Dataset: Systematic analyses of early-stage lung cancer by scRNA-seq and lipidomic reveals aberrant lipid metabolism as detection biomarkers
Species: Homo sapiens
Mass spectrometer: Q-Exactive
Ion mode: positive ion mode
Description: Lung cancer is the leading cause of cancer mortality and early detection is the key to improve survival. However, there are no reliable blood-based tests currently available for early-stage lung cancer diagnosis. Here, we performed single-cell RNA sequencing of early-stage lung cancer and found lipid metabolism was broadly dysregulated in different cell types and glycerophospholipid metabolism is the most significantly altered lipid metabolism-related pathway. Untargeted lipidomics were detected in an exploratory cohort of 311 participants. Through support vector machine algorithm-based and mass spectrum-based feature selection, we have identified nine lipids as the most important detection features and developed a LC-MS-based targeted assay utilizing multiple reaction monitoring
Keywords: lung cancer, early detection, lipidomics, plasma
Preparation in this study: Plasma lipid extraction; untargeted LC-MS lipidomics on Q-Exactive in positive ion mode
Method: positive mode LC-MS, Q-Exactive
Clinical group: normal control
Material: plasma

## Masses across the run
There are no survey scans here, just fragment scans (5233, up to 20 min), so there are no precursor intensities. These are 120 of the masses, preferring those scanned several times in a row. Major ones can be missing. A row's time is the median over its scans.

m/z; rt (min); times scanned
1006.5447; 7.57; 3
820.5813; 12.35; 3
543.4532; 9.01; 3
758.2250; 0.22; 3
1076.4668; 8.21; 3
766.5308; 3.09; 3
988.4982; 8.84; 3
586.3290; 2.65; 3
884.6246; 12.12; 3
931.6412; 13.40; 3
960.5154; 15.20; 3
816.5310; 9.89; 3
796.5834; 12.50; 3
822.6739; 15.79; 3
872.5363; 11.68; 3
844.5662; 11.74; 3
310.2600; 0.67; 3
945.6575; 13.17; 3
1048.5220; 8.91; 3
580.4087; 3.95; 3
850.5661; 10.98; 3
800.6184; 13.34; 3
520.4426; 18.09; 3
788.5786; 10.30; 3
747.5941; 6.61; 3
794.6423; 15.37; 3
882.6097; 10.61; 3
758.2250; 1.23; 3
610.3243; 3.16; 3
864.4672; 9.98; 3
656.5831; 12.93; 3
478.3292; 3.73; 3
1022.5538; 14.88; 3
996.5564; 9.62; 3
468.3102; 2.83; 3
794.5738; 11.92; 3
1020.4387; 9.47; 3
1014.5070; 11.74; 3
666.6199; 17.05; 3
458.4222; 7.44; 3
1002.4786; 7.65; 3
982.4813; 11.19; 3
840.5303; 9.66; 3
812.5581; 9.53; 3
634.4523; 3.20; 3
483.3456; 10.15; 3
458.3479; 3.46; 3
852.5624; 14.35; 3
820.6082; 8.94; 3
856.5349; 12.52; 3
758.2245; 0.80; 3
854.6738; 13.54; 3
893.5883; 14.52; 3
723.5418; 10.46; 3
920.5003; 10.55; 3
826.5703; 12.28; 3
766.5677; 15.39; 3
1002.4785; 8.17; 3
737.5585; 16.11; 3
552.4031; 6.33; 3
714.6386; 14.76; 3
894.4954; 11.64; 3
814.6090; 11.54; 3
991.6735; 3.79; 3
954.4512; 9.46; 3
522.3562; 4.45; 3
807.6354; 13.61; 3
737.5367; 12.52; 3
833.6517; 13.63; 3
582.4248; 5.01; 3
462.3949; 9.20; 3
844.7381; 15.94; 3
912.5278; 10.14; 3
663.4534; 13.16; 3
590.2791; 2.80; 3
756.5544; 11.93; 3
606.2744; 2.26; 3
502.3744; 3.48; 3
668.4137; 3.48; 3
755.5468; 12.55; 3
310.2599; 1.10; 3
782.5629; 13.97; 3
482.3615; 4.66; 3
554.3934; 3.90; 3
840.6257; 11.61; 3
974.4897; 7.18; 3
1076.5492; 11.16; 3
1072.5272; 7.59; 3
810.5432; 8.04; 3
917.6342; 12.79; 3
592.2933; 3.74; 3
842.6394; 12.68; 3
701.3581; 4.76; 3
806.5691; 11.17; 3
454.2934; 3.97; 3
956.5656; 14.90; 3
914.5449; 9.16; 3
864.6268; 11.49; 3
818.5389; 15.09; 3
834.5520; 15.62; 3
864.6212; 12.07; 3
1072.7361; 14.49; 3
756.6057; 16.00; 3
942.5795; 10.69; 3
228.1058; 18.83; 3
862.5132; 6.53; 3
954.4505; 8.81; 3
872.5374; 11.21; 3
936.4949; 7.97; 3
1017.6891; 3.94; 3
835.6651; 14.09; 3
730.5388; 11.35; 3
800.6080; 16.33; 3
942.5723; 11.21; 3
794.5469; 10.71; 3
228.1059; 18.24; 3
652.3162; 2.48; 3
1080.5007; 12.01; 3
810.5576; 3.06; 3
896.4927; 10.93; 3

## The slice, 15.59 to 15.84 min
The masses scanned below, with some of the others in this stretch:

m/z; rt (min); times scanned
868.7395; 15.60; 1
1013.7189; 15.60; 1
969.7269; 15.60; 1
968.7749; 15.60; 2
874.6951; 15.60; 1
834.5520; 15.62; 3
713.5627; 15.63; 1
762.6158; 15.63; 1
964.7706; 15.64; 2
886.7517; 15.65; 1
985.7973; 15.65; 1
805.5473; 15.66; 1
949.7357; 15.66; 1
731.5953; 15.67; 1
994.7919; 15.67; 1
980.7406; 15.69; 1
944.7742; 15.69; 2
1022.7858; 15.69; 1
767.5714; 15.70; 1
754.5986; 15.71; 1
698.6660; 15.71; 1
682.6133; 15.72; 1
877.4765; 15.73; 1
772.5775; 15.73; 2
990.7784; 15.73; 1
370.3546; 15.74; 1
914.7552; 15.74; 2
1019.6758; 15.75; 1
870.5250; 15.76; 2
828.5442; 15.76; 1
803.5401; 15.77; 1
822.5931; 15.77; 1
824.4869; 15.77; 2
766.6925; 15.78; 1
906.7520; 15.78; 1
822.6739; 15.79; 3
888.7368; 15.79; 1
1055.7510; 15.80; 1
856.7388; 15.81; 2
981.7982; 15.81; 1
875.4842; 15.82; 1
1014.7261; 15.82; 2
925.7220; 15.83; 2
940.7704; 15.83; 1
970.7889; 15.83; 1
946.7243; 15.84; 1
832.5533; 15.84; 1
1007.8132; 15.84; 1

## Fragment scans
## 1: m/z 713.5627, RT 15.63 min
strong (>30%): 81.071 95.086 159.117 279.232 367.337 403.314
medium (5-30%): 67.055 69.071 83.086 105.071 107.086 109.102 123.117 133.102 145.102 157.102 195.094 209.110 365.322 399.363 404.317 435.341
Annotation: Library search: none. No confident formula. Fragments with one fitting formula: 109.102 C8H13+, 107.086 C8H11+, 105.071 C8H9+, 95.086 C7H11+, 83.086 C6H11+, 81.071 C6H9+, 69.071 C5H9+, 67.055 C5H7+.

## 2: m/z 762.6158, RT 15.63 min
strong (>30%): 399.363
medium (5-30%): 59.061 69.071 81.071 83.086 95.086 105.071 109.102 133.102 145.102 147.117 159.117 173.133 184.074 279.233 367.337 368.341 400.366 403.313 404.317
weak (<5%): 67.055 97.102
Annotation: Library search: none. No confident formula. Fragments with one fitting formula: 133.102 C10H13+, 109.102 C8H13+, 105.071 C8H9+, 95.086 C7H11+, 83.086 C6H11+, 81.071 C6H9+, 69.071 C5H9+, 59.061 C2H7N2+.

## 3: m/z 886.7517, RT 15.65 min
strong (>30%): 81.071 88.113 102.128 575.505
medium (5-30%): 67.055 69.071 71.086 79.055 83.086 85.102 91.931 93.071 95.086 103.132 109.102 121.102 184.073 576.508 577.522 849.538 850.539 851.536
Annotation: Ion formula C55H100NO7+; adduct and structure open. This scan alone may not settle the call.
Annotated peaks:
  67.055 = C5H7+
  69.071 = C5H9+
  71.086 = C5H11+
  79.055 = C6H7+
  81.071 = C6H9+
  83.086 = C6H11+
  85.102 = C6H13+
  93.071 = C7H9+
  95.086 = C7H11+
  109.102 = C8H13+
  121.102 = C9H13+
  575.505 = C37H67O4+
  577.522 = C37H69O4+

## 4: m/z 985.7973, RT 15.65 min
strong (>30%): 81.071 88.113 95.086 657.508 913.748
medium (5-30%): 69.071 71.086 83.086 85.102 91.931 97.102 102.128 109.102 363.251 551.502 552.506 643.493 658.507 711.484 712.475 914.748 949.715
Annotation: Ion formula probably C63H105N2O6+. Another ion of the same compound would help confirm this.
Annotated peaks:
  69.071 = C5H9+
  71.086 = C5H11+
  81.071 = C6H9+
  83.086 = C6H11+
  85.102 = C6H13+
  88.113 = C5H14N+
  95.086 = C7H11+
  97.102 = C7H13+
  102.128 = C6H16N+
  109.102 = C8H13+
  363.251 = C17H35N2O6+
  551.502 = C37H63N2O+
  658.507 = C40H68NO6+
  913.748 = C59H97N2O5+ (loss of C4H8O)

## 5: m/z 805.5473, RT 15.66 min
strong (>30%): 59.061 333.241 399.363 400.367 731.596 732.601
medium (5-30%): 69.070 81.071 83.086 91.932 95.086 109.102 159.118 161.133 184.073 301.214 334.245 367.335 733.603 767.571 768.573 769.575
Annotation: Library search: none. No confident formula. Precursor loses HCl to 769.575. Fragments with one fitting formula: 159.118 C12H15+, 109.102 C8H13+, 95.086 C7H11+, 83.086 C6H11+, 81.071 C6H9+, 69.070 C5H9+, 59.061 C2H7N2+.

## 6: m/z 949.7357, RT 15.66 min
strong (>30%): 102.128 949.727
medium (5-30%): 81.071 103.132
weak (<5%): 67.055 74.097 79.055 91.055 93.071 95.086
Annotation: Ion formula probably C61H98NaO6+. This scan alone may not settle the call. Some main peaks are unassigned, so the spectrum may be mixed.

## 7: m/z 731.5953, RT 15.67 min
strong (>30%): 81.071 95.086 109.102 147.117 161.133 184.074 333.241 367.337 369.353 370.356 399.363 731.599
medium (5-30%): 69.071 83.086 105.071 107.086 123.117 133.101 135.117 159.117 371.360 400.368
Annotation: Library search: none. No confident formula. Fragments with one fitting formula: 109.102 C8H13+, 107.086 C8H11+, 105.071 C8H9+, 95.086 C7H11+, 83.086 C6H11+, 81.071 C6H9+, 69.071 C5H9+.

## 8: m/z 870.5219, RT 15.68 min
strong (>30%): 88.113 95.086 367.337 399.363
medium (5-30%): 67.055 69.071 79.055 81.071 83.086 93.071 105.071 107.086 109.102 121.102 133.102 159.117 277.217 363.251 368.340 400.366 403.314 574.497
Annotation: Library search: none. No confident formula. Fragments with one fitting formula: 133.102 C10H13+, 109.102 C8H13+, 107.086 C8H11+, 105.071 C8H9+, 95.086 C7H11+, 93.071 C7H9+, 88.113 C5H14N+, 83.086 C6H11+, 81.071 C6H9+, 79.055 C6H7+, 69.071 C5H9+, 67.055 C5H7+.

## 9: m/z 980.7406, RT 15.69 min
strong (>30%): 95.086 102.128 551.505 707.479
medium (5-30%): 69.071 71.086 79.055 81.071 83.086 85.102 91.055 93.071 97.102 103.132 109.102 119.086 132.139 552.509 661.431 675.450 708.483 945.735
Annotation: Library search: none. No confident formula. Fragments with one fitting formula: 132.139 C7H18NO+, 119.086 C9H11+, 109.102 C8H13+, 102.128 C6H16N+, 97.102 C7H13+, 95.086 C7H11+, 93.071 C7H9+, 91.055 C7H7+, 85.102 C6H13+, 83.086 C6H11+, 81.071 C6H9+, 79.055 C6H7+, 71.086 C5H11+, 69.071 C5H9+.

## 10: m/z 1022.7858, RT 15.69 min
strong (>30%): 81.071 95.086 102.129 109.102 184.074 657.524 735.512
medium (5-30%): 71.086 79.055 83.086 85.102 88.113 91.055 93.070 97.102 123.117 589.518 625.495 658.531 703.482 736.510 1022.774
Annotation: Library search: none. No confident formula. Fragments with one fitting formula: 109.102 C8H13+, 102.129 C6H16N+, 97.102 C7H13+, 95.086 C7H11+, 93.070 C7H9+, 91.055 C7H7+, 88.113 C5H14N+, 85.102 C6H13+, 83.086 C6H11+, 81.071 C6H9+, 79.055 C6H7+, 71.086 C5H11+.

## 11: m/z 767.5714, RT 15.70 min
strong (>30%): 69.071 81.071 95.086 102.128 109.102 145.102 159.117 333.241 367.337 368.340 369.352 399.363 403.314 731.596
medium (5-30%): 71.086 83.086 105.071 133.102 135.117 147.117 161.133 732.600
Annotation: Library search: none. No confident formula. Precursor loses HCl to 731.596. Fragments with one fitting formula: 109.102 C8H13+, 105.071 C8H9+, 102.128 C6H16N+, 95.086 C7H11+, 83.086 C6H11+, 81.071 C6H9+, 71.086 C5H11+, 69.071 C5H9+.

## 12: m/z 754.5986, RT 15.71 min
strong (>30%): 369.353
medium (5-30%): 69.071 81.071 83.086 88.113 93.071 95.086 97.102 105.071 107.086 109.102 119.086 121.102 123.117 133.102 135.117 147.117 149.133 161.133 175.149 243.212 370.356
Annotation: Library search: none. Candidate ion formulas, none certain: C47H80NO6+ 0.47. Fragments with one fitting formula: 123.117 C9H15+, 121.102 C9H13+, 119.086 C9H11+, 109.102 C8H13+, 107.086 C8H11+, 105.071 C8H9+, 97.102 C7H13+, 95.086 C7H11+, 93.071 C7H9+, 88.113 C5H14N+, 83.086 C6H11+, 81.071 C6H9+, 69.071 C5H9+.

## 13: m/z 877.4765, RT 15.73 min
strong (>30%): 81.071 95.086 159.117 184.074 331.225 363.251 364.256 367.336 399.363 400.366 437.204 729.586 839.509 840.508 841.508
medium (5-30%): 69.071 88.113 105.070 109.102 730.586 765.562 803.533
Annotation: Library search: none. No confident formula. Precursor loses HCl to 841.508. Fragments with one fitting formula: 109.102 C8H13+, 105.070 C8H9+, 95.086 C7H11+, 88.113 C5H14N+, 81.071 C6H9+, 69.071 C5H9+.

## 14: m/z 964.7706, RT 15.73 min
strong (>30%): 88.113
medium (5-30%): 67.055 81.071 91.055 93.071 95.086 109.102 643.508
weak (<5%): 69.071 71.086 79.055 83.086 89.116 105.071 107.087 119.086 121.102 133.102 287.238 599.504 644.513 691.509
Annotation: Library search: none. No confident formula. Fragments with one fitting formula: 109.102 C8H13+, 95.086 C7H11+, 93.071 C7H9+, 91.055 C7H7+, 88.113 C5H14N+, 81.071 C6H9+, 67.055 C5H7+.

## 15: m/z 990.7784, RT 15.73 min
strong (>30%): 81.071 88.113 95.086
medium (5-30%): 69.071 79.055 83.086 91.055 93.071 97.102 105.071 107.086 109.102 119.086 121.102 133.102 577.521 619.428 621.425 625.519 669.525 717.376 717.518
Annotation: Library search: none. No confident formula. Fragments with one fitting formula: 121.102 C9H13+, 119.086 C9H11+, 109.102 C8H13+, 107.086 C8H11+, 105.071 C8H9+, 97.102 C7H13+, 95.086 C7H11+, 93.071 C7H9+, 91.055 C7H7+, 88.113 C5H14N+, 83.086 C6H11+, 81.071 C6H9+, 79.055 C6H7+, 69.071 C5H9+. Often a marker: 91.055 (benzyl or tropylium); isomers are possible.

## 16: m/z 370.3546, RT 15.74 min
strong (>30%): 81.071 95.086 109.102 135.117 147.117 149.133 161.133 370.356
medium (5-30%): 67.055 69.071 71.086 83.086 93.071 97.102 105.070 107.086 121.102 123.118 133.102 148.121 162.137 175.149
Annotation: Ion formula C27H45+; adduct and structure open. The selected precursor is its M+1 isotope peak.

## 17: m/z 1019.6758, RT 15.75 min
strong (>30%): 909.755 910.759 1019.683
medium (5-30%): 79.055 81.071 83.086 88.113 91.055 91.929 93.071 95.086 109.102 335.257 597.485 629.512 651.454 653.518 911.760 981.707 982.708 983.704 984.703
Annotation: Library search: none. No confident formula. Precursor loses HCl to 983.704. Fragments with one fitting formula: 109.102 C8H13+, 95.086 C7H11+, 93.071 C7H9+, 91.055 C7H7+, 88.113 C5H14N+, 83.086 C6H11+, 81.071 C6H9+, 79.055 C6H7+.

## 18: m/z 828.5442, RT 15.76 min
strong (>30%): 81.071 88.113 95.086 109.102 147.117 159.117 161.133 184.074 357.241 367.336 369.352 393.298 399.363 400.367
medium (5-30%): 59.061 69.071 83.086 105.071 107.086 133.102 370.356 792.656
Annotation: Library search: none. No confident formula. Fragments with one fitting formula: 109.102 C8H13+, 107.086 C8H11+, 105.071 C8H9+, 95.086 C7H11+, 88.113 C5H14N+, 83.086 C6H11+, 81.071 C6H9+, 69.071 C5H9+, 59.061 C2H7N2+.

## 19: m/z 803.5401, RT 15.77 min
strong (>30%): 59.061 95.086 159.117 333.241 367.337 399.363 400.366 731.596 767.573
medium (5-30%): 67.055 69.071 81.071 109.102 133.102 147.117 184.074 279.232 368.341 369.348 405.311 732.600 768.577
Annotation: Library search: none. No confident formula. Fragments with one fitting formula: 109.102 C8H13+, 95.086 C7H11+, 81.071 C6H9+, 69.071 C5H9+, 67.055 C5H7+, 59.061 C2H7N2+.

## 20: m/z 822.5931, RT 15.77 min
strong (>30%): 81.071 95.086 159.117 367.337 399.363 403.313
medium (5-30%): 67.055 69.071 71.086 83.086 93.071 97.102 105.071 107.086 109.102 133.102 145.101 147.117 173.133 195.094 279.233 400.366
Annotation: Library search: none. No confident formula. Fragments with one fitting formula: 109.102 C8H13+, 107.086 C8H11+, 105.071 C8H9+, 97.102 C7H13+, 95.086 C7H11+, 93.071 C7H9+, 83.086 C6H11+, 81.071 C6H9+, 71.086 C5H11+, 69.071 C5H9+, 67.055 C5H7+.

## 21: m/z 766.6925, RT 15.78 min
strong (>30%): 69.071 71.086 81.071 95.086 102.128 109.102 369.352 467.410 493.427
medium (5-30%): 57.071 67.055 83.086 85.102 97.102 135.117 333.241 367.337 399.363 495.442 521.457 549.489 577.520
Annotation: Ion formula probably C47H92NO6+.
Annotated peaks:
  57.071 = C4H9+
  67.055 = C5H7+
  69.071 = C5H9+
  71.086 = C5H11+
  81.071 = C6H9+
  83.086 = C6H11+
  85.102 = C6H13+
  95.086 = C7H11+
  97.102 = C7H13+
  109.102 = C8H13+
  135.117 = C10H15+
  367.337 = C27H43+
  369.352 = C27H45+
  399.363 = C28H47O+
  467.410 = C29H55O4+
  493.427 = C31H57O4+
  495.442 = C31H59O4+
  521.457 = C33H61O4+
  549.489 = C35H65O4+
  577.520 = C37H69O4+

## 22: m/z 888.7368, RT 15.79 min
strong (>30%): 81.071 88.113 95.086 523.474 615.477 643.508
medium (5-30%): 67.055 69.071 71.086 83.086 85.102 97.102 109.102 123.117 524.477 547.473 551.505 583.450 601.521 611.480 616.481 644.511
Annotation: Ion formula probably C58H98NO5+. Another ion of the same compound would help confirm this.
Annotated peaks:
  67.055 = C5H7+
  69.071 = C5H9+
  71.086 = C5H11+
  81.071 = C6H9+
  83.086 = C6H11+
  85.102 = C6H13+
  88.113 = C5H14N+
  95.086 = C7H11+
  97.102 = C7H13+
  109.102 = C8H13+
  123.117 = C9H15+
  523.474 = C33H63O4+
  547.473 = C35H63O4+
  551.505 = C35H67O4+
  601.521 = C39H69O4+
  615.477 = C42H63O3+
  643.508 = C44H67O3+

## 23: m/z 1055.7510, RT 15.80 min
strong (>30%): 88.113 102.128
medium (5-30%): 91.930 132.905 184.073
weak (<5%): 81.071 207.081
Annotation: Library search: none. No confident formula. Fragments with one fitting formula: 102.128 C6H16N+, 88.113 C5H14N+.

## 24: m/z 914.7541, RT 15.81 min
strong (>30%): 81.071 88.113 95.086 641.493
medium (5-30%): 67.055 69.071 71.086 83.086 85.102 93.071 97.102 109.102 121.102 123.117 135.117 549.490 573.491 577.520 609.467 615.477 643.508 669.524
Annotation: Ion formula probably C55H105KNO6+. Another ion of the same compound would help confirm this.
Annotated peaks:
  67.055 = C5H7+
  69.071 = C5H9+
  71.086 = C5H11+
  81.071 = C6H9+
  83.086 = C6H11+
  85.102 = C6H13+
  88.113 = C5H14N+
  93.071 = C7H9+
  95.086 = C7H11+
  97.102 = C7H13+
  109.102 = C8H13+
  121.102 = C9H13+
  123.117 = C9H15+
  135.117 = C10H15+
  549.490 = C35H65O4+
  573.491 = C37H65O4+
  577.520 = C37H69O4+
  615.477 = C37H68KO4+
  641.493 = C39H70KO4+
  643.508 = C39H72KO4+
  669.524 = C41H74KO4+

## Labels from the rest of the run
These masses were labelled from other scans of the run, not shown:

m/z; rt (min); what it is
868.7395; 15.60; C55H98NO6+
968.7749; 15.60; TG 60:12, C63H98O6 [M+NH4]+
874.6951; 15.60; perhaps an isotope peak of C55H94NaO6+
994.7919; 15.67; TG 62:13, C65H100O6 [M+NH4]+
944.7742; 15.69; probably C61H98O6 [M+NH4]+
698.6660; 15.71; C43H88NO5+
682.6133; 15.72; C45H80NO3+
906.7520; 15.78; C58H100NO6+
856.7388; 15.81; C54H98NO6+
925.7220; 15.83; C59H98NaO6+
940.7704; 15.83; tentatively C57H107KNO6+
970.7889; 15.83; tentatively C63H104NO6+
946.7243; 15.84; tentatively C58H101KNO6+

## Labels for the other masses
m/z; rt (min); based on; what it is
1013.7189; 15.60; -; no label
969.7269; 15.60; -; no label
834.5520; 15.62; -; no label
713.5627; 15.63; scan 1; no label
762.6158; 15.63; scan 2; no label
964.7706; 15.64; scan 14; no label
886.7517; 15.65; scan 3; probably C55H100NO7+
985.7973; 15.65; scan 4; tentatively C63H105N2O6+
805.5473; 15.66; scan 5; no label
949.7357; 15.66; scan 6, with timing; probably [M+Na]+ of the molecule that gives 944.7742 (C61H98O6)
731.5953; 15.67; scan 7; no label
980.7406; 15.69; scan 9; no label
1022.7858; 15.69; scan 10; no label
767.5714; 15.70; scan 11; no label
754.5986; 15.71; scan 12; no label
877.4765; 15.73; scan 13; no label
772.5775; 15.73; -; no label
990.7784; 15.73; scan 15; no label
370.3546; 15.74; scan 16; perhaps an isotope peak of C27H45+
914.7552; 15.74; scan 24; tentatively C55H105KNO6+
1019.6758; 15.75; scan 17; no label
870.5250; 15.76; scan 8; no label
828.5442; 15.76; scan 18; no label
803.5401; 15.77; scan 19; no label
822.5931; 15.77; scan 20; no label
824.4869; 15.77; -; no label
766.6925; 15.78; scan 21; tentatively C47H92NO6+
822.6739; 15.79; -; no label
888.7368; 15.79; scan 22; tentatively C58H98NO5+
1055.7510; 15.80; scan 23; no label
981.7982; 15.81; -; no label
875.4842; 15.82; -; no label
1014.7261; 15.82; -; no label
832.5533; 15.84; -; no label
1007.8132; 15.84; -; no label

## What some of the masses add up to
- At 15.69 min, 2 masses probably come from one molecule, C61H98O6: 944.7742 [M+NH4]+ and 949.7357 [M+Na]+.